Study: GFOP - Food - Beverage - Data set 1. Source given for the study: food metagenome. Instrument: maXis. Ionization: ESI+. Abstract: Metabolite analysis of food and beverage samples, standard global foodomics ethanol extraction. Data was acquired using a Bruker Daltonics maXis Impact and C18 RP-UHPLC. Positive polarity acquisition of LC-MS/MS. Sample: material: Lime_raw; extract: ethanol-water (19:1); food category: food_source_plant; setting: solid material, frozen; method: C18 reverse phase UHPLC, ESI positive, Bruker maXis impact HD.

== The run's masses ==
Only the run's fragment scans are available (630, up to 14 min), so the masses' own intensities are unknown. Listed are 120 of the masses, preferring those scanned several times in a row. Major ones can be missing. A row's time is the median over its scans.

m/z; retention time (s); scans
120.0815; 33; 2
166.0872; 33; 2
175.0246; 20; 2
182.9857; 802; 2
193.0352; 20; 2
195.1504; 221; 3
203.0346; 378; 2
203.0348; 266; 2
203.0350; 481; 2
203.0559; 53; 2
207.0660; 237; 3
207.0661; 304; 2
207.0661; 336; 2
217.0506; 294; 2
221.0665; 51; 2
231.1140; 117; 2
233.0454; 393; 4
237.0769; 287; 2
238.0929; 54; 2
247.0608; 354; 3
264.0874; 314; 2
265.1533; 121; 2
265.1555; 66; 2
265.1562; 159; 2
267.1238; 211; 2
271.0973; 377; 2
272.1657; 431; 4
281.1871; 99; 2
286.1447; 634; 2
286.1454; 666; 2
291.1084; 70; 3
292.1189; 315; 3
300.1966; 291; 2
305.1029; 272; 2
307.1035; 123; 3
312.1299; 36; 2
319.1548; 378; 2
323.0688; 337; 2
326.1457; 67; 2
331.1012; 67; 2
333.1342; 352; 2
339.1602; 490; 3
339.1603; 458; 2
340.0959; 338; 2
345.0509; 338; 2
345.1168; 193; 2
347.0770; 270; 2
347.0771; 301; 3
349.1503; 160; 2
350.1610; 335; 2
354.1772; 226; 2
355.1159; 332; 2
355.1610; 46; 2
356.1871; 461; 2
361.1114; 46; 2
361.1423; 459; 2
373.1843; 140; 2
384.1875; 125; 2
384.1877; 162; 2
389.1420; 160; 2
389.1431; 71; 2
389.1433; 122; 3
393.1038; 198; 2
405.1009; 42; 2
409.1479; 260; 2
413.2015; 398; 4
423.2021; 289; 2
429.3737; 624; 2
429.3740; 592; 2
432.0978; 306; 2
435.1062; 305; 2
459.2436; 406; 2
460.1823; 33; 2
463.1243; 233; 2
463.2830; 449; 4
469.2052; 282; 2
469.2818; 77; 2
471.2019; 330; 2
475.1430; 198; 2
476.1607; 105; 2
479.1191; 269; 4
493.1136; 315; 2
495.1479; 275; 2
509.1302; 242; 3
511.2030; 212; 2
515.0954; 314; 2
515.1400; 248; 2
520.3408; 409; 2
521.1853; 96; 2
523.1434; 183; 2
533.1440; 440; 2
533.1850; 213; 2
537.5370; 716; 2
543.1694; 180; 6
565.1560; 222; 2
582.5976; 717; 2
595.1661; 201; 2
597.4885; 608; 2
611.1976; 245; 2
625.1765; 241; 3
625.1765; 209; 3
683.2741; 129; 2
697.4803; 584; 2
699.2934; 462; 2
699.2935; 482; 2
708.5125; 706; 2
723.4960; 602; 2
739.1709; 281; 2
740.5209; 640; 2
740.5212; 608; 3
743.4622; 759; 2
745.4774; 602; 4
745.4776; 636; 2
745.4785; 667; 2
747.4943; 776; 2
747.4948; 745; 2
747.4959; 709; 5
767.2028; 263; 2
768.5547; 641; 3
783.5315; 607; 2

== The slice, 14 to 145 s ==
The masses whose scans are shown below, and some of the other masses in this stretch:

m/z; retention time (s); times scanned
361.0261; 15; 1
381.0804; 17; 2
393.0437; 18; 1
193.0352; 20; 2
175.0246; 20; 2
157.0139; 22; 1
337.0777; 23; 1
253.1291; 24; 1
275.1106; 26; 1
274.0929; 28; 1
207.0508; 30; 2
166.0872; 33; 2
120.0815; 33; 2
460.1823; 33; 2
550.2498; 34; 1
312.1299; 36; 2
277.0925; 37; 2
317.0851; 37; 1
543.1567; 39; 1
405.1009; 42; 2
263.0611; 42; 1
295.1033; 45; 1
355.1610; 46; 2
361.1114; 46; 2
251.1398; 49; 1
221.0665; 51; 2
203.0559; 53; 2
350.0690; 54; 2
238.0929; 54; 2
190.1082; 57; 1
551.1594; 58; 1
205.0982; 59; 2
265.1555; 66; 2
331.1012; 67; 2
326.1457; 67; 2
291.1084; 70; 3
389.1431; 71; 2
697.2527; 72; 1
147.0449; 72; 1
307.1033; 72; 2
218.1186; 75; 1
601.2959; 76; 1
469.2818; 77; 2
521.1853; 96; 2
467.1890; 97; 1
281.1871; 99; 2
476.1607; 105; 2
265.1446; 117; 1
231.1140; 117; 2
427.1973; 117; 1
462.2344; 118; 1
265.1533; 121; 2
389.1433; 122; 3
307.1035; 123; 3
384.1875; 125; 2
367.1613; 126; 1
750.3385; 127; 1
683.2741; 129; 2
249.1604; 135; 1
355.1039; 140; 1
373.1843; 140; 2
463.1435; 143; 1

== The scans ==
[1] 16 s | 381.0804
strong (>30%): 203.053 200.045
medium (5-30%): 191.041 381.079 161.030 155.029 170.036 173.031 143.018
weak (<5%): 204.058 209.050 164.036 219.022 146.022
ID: The ion is C15H18NaO10+. This scan alone may not settle the call. Estimated probability 0.91.
Annotated peaks:
200.045: C10H9NaO3+•
203.053: C6H12NaO6+
381.079: precursor

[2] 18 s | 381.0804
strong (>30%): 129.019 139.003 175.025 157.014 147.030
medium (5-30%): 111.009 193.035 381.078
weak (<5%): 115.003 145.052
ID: Ion formula probably C15H18NaO10+. This scan alone may not settle the call. Estimated probability 0.73.
Annotated peaks:
111.009: C5H3O3+
115.003: C4H3O4+
129.019: C5H5O4+
147.030: C5H7O5+
157.014: C6H5O5+
175.025: C6H7O6+
193.035: C6H9O7+
381.078: precursor

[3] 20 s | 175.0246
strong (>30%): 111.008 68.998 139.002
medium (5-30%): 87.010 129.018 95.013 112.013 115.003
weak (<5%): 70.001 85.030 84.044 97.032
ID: The ion is C6H7O6+. Estimated probability 1.00. Likely class: Carboxylic acids and derivatives.
Annotated peaks:
68.998: C3HO2+
95.013: C5H3O2+
111.008: C5H3O3+
115.003: C4H3O4+
129.018: C5H5O4+

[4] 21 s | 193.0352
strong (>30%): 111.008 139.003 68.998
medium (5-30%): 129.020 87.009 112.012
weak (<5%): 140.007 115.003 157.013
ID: [M+H]+ of Citric acid (C6H8O7); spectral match. OC(CC(=O)O)(CC(=O)O)C(=O)O.
Annotated peaks:
68.998: C3HO2+
87.009: C3H3O3+
111.008: C5H3O3+
115.003: C4H3O4+
129.020: C5H5O4+

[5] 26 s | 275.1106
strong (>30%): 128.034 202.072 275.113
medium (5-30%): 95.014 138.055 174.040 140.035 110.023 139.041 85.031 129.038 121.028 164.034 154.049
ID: The ion is C10H20NaO7+. Another ion of the same compound would help confirm this. Much of the strong signal is not assigned to this ion.

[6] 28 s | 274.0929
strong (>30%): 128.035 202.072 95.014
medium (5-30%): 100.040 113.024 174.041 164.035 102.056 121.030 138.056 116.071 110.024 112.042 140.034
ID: Ion formula probably C11H16NO7+. This scan alone may not settle the call. Estimated probability 0.81.
Annotated peaks:
95.014: C5H3O2+
100.040: C4H6NO2+
102.056: C4H8NO2+
110.024: C5H4NO2+
113.024: C5H5O3+
116.071: C5H10NO2+
121.030: C7H5O2+
128.035: C5H6NO3+
138.056: C7H8NO2+
164.035: C8H6NO3+
174.041: C6H8NO5+
202.072: C8H12NO5+
Structure candidates for C11H17NO8 [M+H-H2O]+, most likely first:
N-Fructosyl pyroglutamate, O=C(O)C1CCC(=O)N1CC1(O)OC(CO)C(O)C1O (0.09)
O=C(O)C1CCC(=O)N1CC1(O)OCC(O)C(O)C1O (0.05)
O=C(CN1C(=O)CCC1C(=O)O)C(O)C(O)C(O)CO (0.03)
none of these (0.83)

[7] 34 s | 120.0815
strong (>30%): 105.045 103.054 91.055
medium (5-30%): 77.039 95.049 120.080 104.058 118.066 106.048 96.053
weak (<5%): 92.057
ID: The ion is C8H10N+. May be an in-source fragment. Estimated probability 1.00.
Annotated peaks:
77.039: C6H5+
91.055: C7H7+
103.054: C8H7+
120.080: precursor

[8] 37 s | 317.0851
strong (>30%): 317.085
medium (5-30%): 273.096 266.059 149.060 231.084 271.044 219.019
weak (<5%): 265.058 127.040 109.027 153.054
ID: Ion formula probably C11H18NaO9+. Estimated probability 0.70.
Annotated peaks:
109.027: C4H6NaO2+
127.040: C6H7O3+
149.060: C9H9O2+
153.054: C8H9O3+
231.084: C8H16NaO6+
265.058: C9H13O9+
271.044: C9H12NaO8+
273.096: C10H18NaO7+
317.085: precursor

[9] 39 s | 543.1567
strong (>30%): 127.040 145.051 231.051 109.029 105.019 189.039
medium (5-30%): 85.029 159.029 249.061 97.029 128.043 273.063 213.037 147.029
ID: Ion formula probably C20H31O17+. Estimated probability 0.54.
Annotated peaks:
85.029: C4H5O2+
97.029: C5H5O2+
105.019: C3H5O4+
109.029: C6H5O2+
127.040: C6H7O3+
145.051: C6H9O4+
147.029: C5H7O5+
159.029: C6H7O5+
189.039: C7H9O6+
231.051: C9H11O7+
249.061: C9H13O8+
273.063: C11H13O8+

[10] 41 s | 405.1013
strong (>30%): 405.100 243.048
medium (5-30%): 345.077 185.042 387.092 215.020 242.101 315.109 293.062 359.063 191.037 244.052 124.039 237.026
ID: Ion formula probably C14H22NaO12+. Estimated probability 0.56.
Annotated peaks:
185.042: C6H10NaO5+
215.020: C8H7O7+
237.026: C7H9O9+
243.048: C8H12NaO7+
387.092: C14H20NaO11+
405.100: precursor

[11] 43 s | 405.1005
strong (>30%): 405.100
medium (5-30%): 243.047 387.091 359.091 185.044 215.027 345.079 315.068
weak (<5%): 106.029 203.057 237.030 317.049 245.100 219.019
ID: Losses from the precursor: H2O to 387.091, C2H4O2 to 345.079, C6H10O5 to 243.047.

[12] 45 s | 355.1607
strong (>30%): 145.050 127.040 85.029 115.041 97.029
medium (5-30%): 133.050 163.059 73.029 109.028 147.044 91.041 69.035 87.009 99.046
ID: Ion C14H27O10+, likely [M+H]+ of C14H26O10; structure open. Estimated probability 0.92. Likely class: Organooxygen compounds.
Annotated peaks:
69.035: C4H5O+
73.029: C3H5O2+
85.029: C4H5O2+
97.029: C5H5O2+
109.028: C6H5O2+
115.041: C5H7O3+
127.040: C6H7O3+
133.050: C5H9O4+
145.050: C6H9O4+
147.044: C9H7O2+

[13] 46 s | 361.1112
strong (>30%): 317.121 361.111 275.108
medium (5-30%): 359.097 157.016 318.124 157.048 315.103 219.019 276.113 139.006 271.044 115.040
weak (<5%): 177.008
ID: Losses from the precursor: CO2 to 317.121. Fragments with one fitting formula: 115.040 C5H7O3+.

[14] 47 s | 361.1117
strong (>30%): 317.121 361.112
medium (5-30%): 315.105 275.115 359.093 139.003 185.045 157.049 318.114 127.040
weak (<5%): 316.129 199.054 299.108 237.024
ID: Ion C13H22NaO10+, likely [M+Na]+ of C13H22O10; structure open. Estimated probability 0.74.
Annotated peaks:
127.040: C6H7O3+
157.049: C5H10NaO4+
185.045: C8H9O5+
237.024: C5H10NaO9+
275.115: C12H19O7+
315.105: C12H20NaO8+
317.121: C12H22NaO8+
361.112: precursor

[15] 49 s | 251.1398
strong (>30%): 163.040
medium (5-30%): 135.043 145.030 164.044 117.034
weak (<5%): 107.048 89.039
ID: Likely Caffeoyl putrescin, NCCCCNC(=O)C=Cc1ccc(O)c(O)c1 (C13H18N2O3, [M+H]+). Estimated probability 0.88. Likely class: Cinnamic acids and derivatives.
Annotated peaks:
117.034: C8H5O+
163.040: C9H7O3+ caffeoyl acylium
Structure candidates for C13H18N2O3 [M+H]+, most likely first:
Caffeoyl putrescin, NCCCCNC(=O)C=Cc1ccc(O)c(O)c1 (0.88)
none of these (0.12)

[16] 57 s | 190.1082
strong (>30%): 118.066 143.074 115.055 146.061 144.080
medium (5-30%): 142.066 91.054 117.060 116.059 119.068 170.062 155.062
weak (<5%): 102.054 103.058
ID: Ion formula probably C8H16NO4+. Much of the strong signal is not assigned to this ion.

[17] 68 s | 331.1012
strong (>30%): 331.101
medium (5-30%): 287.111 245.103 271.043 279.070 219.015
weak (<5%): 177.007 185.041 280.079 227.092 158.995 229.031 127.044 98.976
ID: Ion C12H20NaO9+, likely [M+Na]+ of C12H20O9; structure open. Estimated probability 0.88.
Annotated peaks:
219.015: C7H7O8+
245.103: C11H17O6+
271.043: C9H12NaO8+
279.070: C8H16NaO9+
287.111: C11H20NaO7+
331.101: precursor
Structure candidates for C12H20O9 [M+Na]+, most likely first:
CC(C)OC1OC(COC(=O)CC(=O)O)C(O)C(O)C1O (in silico) (0.13)
CCCOC1OC(COC(=O)CC(=O)O)C(O)C(O)C1O (in silico) (0.06)
none of these (0.81)

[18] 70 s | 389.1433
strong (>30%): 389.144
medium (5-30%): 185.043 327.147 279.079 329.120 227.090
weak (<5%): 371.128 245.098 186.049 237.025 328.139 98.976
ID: The ion is C15H26NaO10+. This scan alone may not settle the call.

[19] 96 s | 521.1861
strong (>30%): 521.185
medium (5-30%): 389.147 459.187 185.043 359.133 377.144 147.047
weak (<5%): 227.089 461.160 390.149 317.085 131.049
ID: Ion formula probably C20H34NaO14+. Estimated probability 0.70.
Annotated peaks:
131.049: C9H7O+
185.043: C6H10NaO5+
227.089: C9H16NaO5+
317.085: C11H18NaO9+
359.133: C14H24NaO9+
389.147: C17H25O10+
459.187: C19H32NaO11+
521.185: precursor

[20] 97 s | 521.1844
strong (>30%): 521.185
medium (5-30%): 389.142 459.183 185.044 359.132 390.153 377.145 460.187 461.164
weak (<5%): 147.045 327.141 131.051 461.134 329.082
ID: Losses from the precursor: C2H4O2 to 461.164, C5H8O4 to 389.142, C6H10O5 to 359.132. Formula candidates: C27H26FN4O6+ 0.19; C24H27F2N4O7+ 0.16.

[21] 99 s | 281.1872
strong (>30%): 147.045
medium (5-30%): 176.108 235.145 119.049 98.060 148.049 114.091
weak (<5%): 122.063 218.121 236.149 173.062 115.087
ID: Losses from the precursor: C2H6O to 235.145. Formula candidates: C15H25N2O3+ 0.83. The first would be C15H24N2O3 as [M+H]+. If C15H25N2O3+: assigned ions: 235.145 C13H19N2O2+, 176.108 C11H14NO+, 147.045 C9H7O2+, 119.049 C8H7O+, 114.091 C6H12NO+, 98.060 C5H8NO+.

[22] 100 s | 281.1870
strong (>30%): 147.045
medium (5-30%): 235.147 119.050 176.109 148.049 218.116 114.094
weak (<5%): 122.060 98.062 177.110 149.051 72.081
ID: Formula candidates: C15H25N2O3+ 0.40.

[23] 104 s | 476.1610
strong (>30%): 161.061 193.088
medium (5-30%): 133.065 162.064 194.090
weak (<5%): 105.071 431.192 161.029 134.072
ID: Ion formula probably C20H30NO10S+. Estimated probability 0.69.
Annotated peaks:
105.071: C8H9+
133.065: C9H9O+
161.061: C10H9O2+
193.088: C11H13O3+

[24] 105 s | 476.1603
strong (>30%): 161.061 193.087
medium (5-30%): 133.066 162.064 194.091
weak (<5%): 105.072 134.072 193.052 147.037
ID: Ion formula probably C20H30NO10S+. Estimated probability 0.69.
Annotated peaks:
133.066: C9H9O+
161.061: C10H9O2+
193.087: C11H13O3+

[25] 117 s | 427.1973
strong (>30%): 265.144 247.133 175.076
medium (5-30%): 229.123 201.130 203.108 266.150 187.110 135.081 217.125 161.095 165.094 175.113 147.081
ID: Ion C21H31O9+, likely [M+H]+ of C21H30O9; structure open. Estimated probability 0.92.
Annotated peaks:
135.081: C9H11O+
147.081: C10H11O+
175.076: C11H11O2+
175.113: C12H15O+
203.108: C13H15O2+
217.125: C14H17O2+
229.123: C15H17O2+
247.133: C15H19O3+
265.144: C15H21O4+

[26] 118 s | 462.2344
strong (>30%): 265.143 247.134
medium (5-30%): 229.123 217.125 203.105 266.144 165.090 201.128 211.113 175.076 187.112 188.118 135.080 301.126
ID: Ion C21H36NO10+, likely [M+NH4]+ of C21H32O10; structure open. Estimated probability 0.93. Likely class: Prenol lipids.
Annotated peaks:
135.080: C9H11O+
175.076: C11H11O2+
187.112: C13H15O+
201.128: C14H17O+
211.113: C15H15O+
229.123: C15H17O2+
247.134: C15H19O3+
265.143: C15H21O4+
Structure candidates for C21H32O10 [M+NH4]+, most likely first:
dihydrophaseic acid 4-O-glucoside, CC(C=CC1(O)C2(C)COC1(C)CC(OC1OC(CO)C(O)C(O)C1O)C2)=CC(=O)O (0.42)
CC1C2(OC3OC(CO)C(O)C(O)C3O)CC34CC(=O)OC3(CC(O)C4C)C1(C)CO2 (0.11)
none of these (0.47)

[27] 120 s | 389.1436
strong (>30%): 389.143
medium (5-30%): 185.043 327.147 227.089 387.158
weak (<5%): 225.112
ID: Ion formula probably C15H26NaO10+. Estimated probability 0.53.
Annotated peaks:
185.043: C6H10NaO5+
225.112: C10H18NaO4+
227.089: C9H16NaO5+
389.143: precursor
Structure candidates for C15H26O10 [M+Na]+, most likely first:
CCCCOC(=O)C(O)CCC(=O)OC1OC(CO)C(O)C(O)C1O (in silico) (0.10)
CCC(=O)OCC(COC1OC(CO)C(O)C(O)C1O)OC(=O)CC (0.03)
none of these (0.87)

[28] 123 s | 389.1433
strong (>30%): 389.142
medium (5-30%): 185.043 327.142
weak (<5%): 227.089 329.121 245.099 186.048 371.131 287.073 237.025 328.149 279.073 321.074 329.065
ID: Ion C15H26NaO10+, likely [M+Na]+ of C15H26O10; structure open. Estimated probability 0.93.
Annotated peaks:
185.043: C6H10NaO5+
237.025: C7H9O9+
279.073: C10H15O9+
327.142: C14H24NaO7+
329.121: C13H22NaO8+
371.131: C15H24NaO9+
389.142: precursor
Structure candidates for C15H26O10 [M+Na]+, most likely first:
CC(C)OC1OC(COC(=O)CC(C)(O)CC(=O)O)C(O)C(O)C1O (0.14)
CC(C)OC1OC(CO)C(OC(=O)CC(C)(O)CC(=O)O)C(O)C1O (0.14)
none of these (0.72)

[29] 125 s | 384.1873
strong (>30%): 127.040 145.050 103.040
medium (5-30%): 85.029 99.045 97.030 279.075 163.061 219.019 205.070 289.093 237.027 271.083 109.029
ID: Appears at about the same time as scan 28, and the two masses fit one molecule, C15H26O10, as [M+Na]+ there and [M+NH4]+ here. That would make the ion C15H30NO10+.
Annotated peaks:
85.029: C4H5O2+
97.030: C5H5O2+
99.045: C5H7O2+
103.040: C4H7O3+
109.029: C6H5O2+
127.040: C6H7O3+
145.050: C6H9O4+
163.061: C6H11O5+
271.083: C12H15O7+
289.093: C12H17O8+
Structure candidates for C15H26O10 [M+NH4]+, most likely first:
CC(C)OC1OC(COC(=O)CC(C)(O)CC(=O)O)C(O)C(O)C1O (0.11)
CC(C)OC1OC(CO)C(OC(=O)CC(C)(O)CC(=O)O)C(O)C1O (0.11)
none of these (0.78)

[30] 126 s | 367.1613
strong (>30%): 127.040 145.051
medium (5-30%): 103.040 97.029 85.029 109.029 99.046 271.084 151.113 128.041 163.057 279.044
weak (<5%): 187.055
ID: Appears at about the same time as scan 28, and the two masses fit one molecule, C15H26O10, as [M+Na]+ there and [M+H]+ here. The ion is then C15H27O10+.
Annotated peaks:
85.029: C4H5O2+
97.029: C5H5O2+
103.040: C4H7O3+
109.029: C6H5O2+
127.040: C6H7O3+
145.051: C6H9O4+
151.113: C10H15O+
271.084: C12H15O7+

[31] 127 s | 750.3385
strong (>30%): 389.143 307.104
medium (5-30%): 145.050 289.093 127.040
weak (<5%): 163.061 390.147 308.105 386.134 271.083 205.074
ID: Ion formula probably C30H56NO20+. Another ion of the same compound would help confirm this. Estimated probability 0.73.
Annotated peaks:
127.040: C6H7O3+
145.050: C6H9O4+
163.061: C6H11O5+
289.093: C12H17O8+
307.104: C12H19O9+
389.143: C27H19NO2+•

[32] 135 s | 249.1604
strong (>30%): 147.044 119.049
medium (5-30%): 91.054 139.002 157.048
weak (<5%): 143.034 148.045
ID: Ion C14H21N2O2+, likely [M+H]+ of C14H20N2O2; structure open. Estimated probability 0.81.
Annotated peaks:
91.054: C7H7+
119.049: C8H7O+
147.044: C9H7O2+
Structure candidates for C14H20N2O2 [M+H]+, most likely first:
Coumaroylcadaverine, NCCCCCNC(=O)C=Cc1ccc(O)cc1 (0.42)
CNCCCCNC(=O)C=Cc1ccc(O)cc1 (in silico) (0.05)
none of these (0.53)

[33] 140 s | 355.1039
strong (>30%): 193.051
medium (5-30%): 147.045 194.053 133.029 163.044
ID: [M+H]+ of C16H18O9; a weak lead is Scopolin, COc1cc2ccc(=O)oc2cc1OC1OC(CO)C(O)C(O)C1O or something close to it. Estimated probability 0.65. Likely class: Coumarins and derivatives.
Annotated peaks:
133.029: C8H5O2+
147.045: C9H7O2+
193.051: C10H9O4+
Structure candidates for C16H18O9 [M+H]+, most likely first:
Scopolin, COc1cc2ccc(=O)oc2cc1OC1OC(CO)C(O)C(O)C1O (0.05)
daphnetin 7-O-methyl ether 8-glucoside, COc1ccc2ccc(=O)oc2c1OC1OC(CO)C(O)C(O)C1O (0.05)
Magnolioside, COc1cc2oc(=O)ccc2cc1OC1OC(CO)C(O)C(O)C1O (0.04)
none of these (0.86)

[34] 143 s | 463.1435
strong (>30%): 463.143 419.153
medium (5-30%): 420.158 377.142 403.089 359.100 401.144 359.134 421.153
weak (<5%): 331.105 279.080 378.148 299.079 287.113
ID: Losses from the precursor: CO2 to 419.153, C3H2O3 to 377.142.

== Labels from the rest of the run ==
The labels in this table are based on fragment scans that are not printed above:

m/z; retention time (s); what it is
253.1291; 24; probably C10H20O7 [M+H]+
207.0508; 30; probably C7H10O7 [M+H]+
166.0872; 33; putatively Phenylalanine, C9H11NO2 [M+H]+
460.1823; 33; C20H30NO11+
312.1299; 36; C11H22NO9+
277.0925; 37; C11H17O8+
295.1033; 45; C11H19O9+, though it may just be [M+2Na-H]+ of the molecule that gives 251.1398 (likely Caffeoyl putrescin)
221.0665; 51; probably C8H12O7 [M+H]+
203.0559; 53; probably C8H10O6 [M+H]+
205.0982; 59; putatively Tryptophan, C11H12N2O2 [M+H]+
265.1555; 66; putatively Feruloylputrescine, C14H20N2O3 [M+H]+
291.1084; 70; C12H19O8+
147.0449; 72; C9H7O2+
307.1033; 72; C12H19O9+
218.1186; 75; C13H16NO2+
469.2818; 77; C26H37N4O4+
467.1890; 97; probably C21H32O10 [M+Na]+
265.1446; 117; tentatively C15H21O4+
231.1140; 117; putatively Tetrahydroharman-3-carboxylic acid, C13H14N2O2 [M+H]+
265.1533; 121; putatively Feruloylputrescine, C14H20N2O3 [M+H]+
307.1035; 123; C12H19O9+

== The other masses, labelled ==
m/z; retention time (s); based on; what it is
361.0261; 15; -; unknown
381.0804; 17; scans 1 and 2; probably C15H18NaO10+
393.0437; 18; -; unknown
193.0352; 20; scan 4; putatively Citric acid, C6H8O7 [M+H]+
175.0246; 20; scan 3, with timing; probably [M+H-H2O]+ of the molecule that gives 193.0352 (putatively Citric acid)
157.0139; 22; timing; probably [M+H-2H2O]+ of the molecule that gives 193.0352 (putatively Citric acid)
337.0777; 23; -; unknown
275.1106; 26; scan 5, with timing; probably [M+Na]+ of the molecule that gives 253.1291 (C10H20O7)
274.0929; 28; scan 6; tentatively C11H16NO7+
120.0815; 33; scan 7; C8H10N+
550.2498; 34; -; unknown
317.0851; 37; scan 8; tentatively C11H18NaO9+
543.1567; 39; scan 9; tentatively C20H31O17+
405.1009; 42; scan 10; tentatively C14H22NaO12+
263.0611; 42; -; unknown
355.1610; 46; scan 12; probably C14H26O10 [M+H]+
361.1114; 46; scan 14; probably C13H22O10 [M+Na]+
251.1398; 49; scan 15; likely Caffeoyl putrescin, C13H18N2O3 [M+H]+
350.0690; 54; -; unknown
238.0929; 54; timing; probably [M+NH4]+ of the molecule that gives 221.0665 (C8H12O7)
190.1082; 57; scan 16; tentatively C8H16NO4+ (the spectrum may be mixed)
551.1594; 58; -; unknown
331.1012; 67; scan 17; probably C12H20O9 [M+Na]+
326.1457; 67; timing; probably [M+NH4]+ of the molecule that gives 331.1012 (C12H20O9)
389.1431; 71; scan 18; probably C15H26NaO10+
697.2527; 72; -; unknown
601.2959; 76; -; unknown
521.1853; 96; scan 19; tentatively C20H34NaO14+
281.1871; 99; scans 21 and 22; unknown
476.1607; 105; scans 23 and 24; tentatively C20H30NO10S+
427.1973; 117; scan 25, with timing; probably [M+H-H2O]+ of the molecule that gives 462.2344 (C21H32O10)
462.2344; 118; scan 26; probably C21H32O10 [M+NH4]+
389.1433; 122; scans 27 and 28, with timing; probably [M+Na]+ of the molecule that gives 367.1613 (C15H26O10)
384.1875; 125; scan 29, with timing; probably [M+NH4]+ of the molecule that gives 367.1613 (C15H26O10)
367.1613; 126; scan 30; probably C15H26O10 [M+H]+
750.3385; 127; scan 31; tentatively C30H56NO20+
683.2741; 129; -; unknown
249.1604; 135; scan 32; probably C14H20N2O2 [M+H]+
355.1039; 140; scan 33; tentatively Scopolin or an isomer, C16H18O9 [M+H]+
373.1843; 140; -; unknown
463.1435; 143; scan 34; unknown

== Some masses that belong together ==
- At 20 s, 3 masses probably come from one molecule, putatively Citric acid (C6H8O7): 193.0352 [M+H]+, 175.0246 [M+H-H2O]+ and 157.0139 [M+H-2H2O]+.
- At 24 s, 2 masses probably come from one molecule, C10H20O7: 253.1291 [M+H]+ and 275.1106 [M+Na]+.
- At 51 s, 2 masses probably come from one molecule, C8H12O7: 221.0665 [M+H]+ and 238.0929 [M+NH4]+.
- At 67 s, 2 masses probably come from one molecule, C12H20O9: 331.1012 [M+Na]+ and 326.1457 [M+NH4]+.
- At 118 s, 2 masses probably come from one molecule, C21H32O10: 462.2344 [M+NH4]+ and 427.1973 [M+H-H2O]+.
- At 126 s, 3 masses probably come from one molecule, C15H26O10: 367.1613 [M+H]+, 389.1433 [M+Na]+ and 384.1875 [M+NH4]+.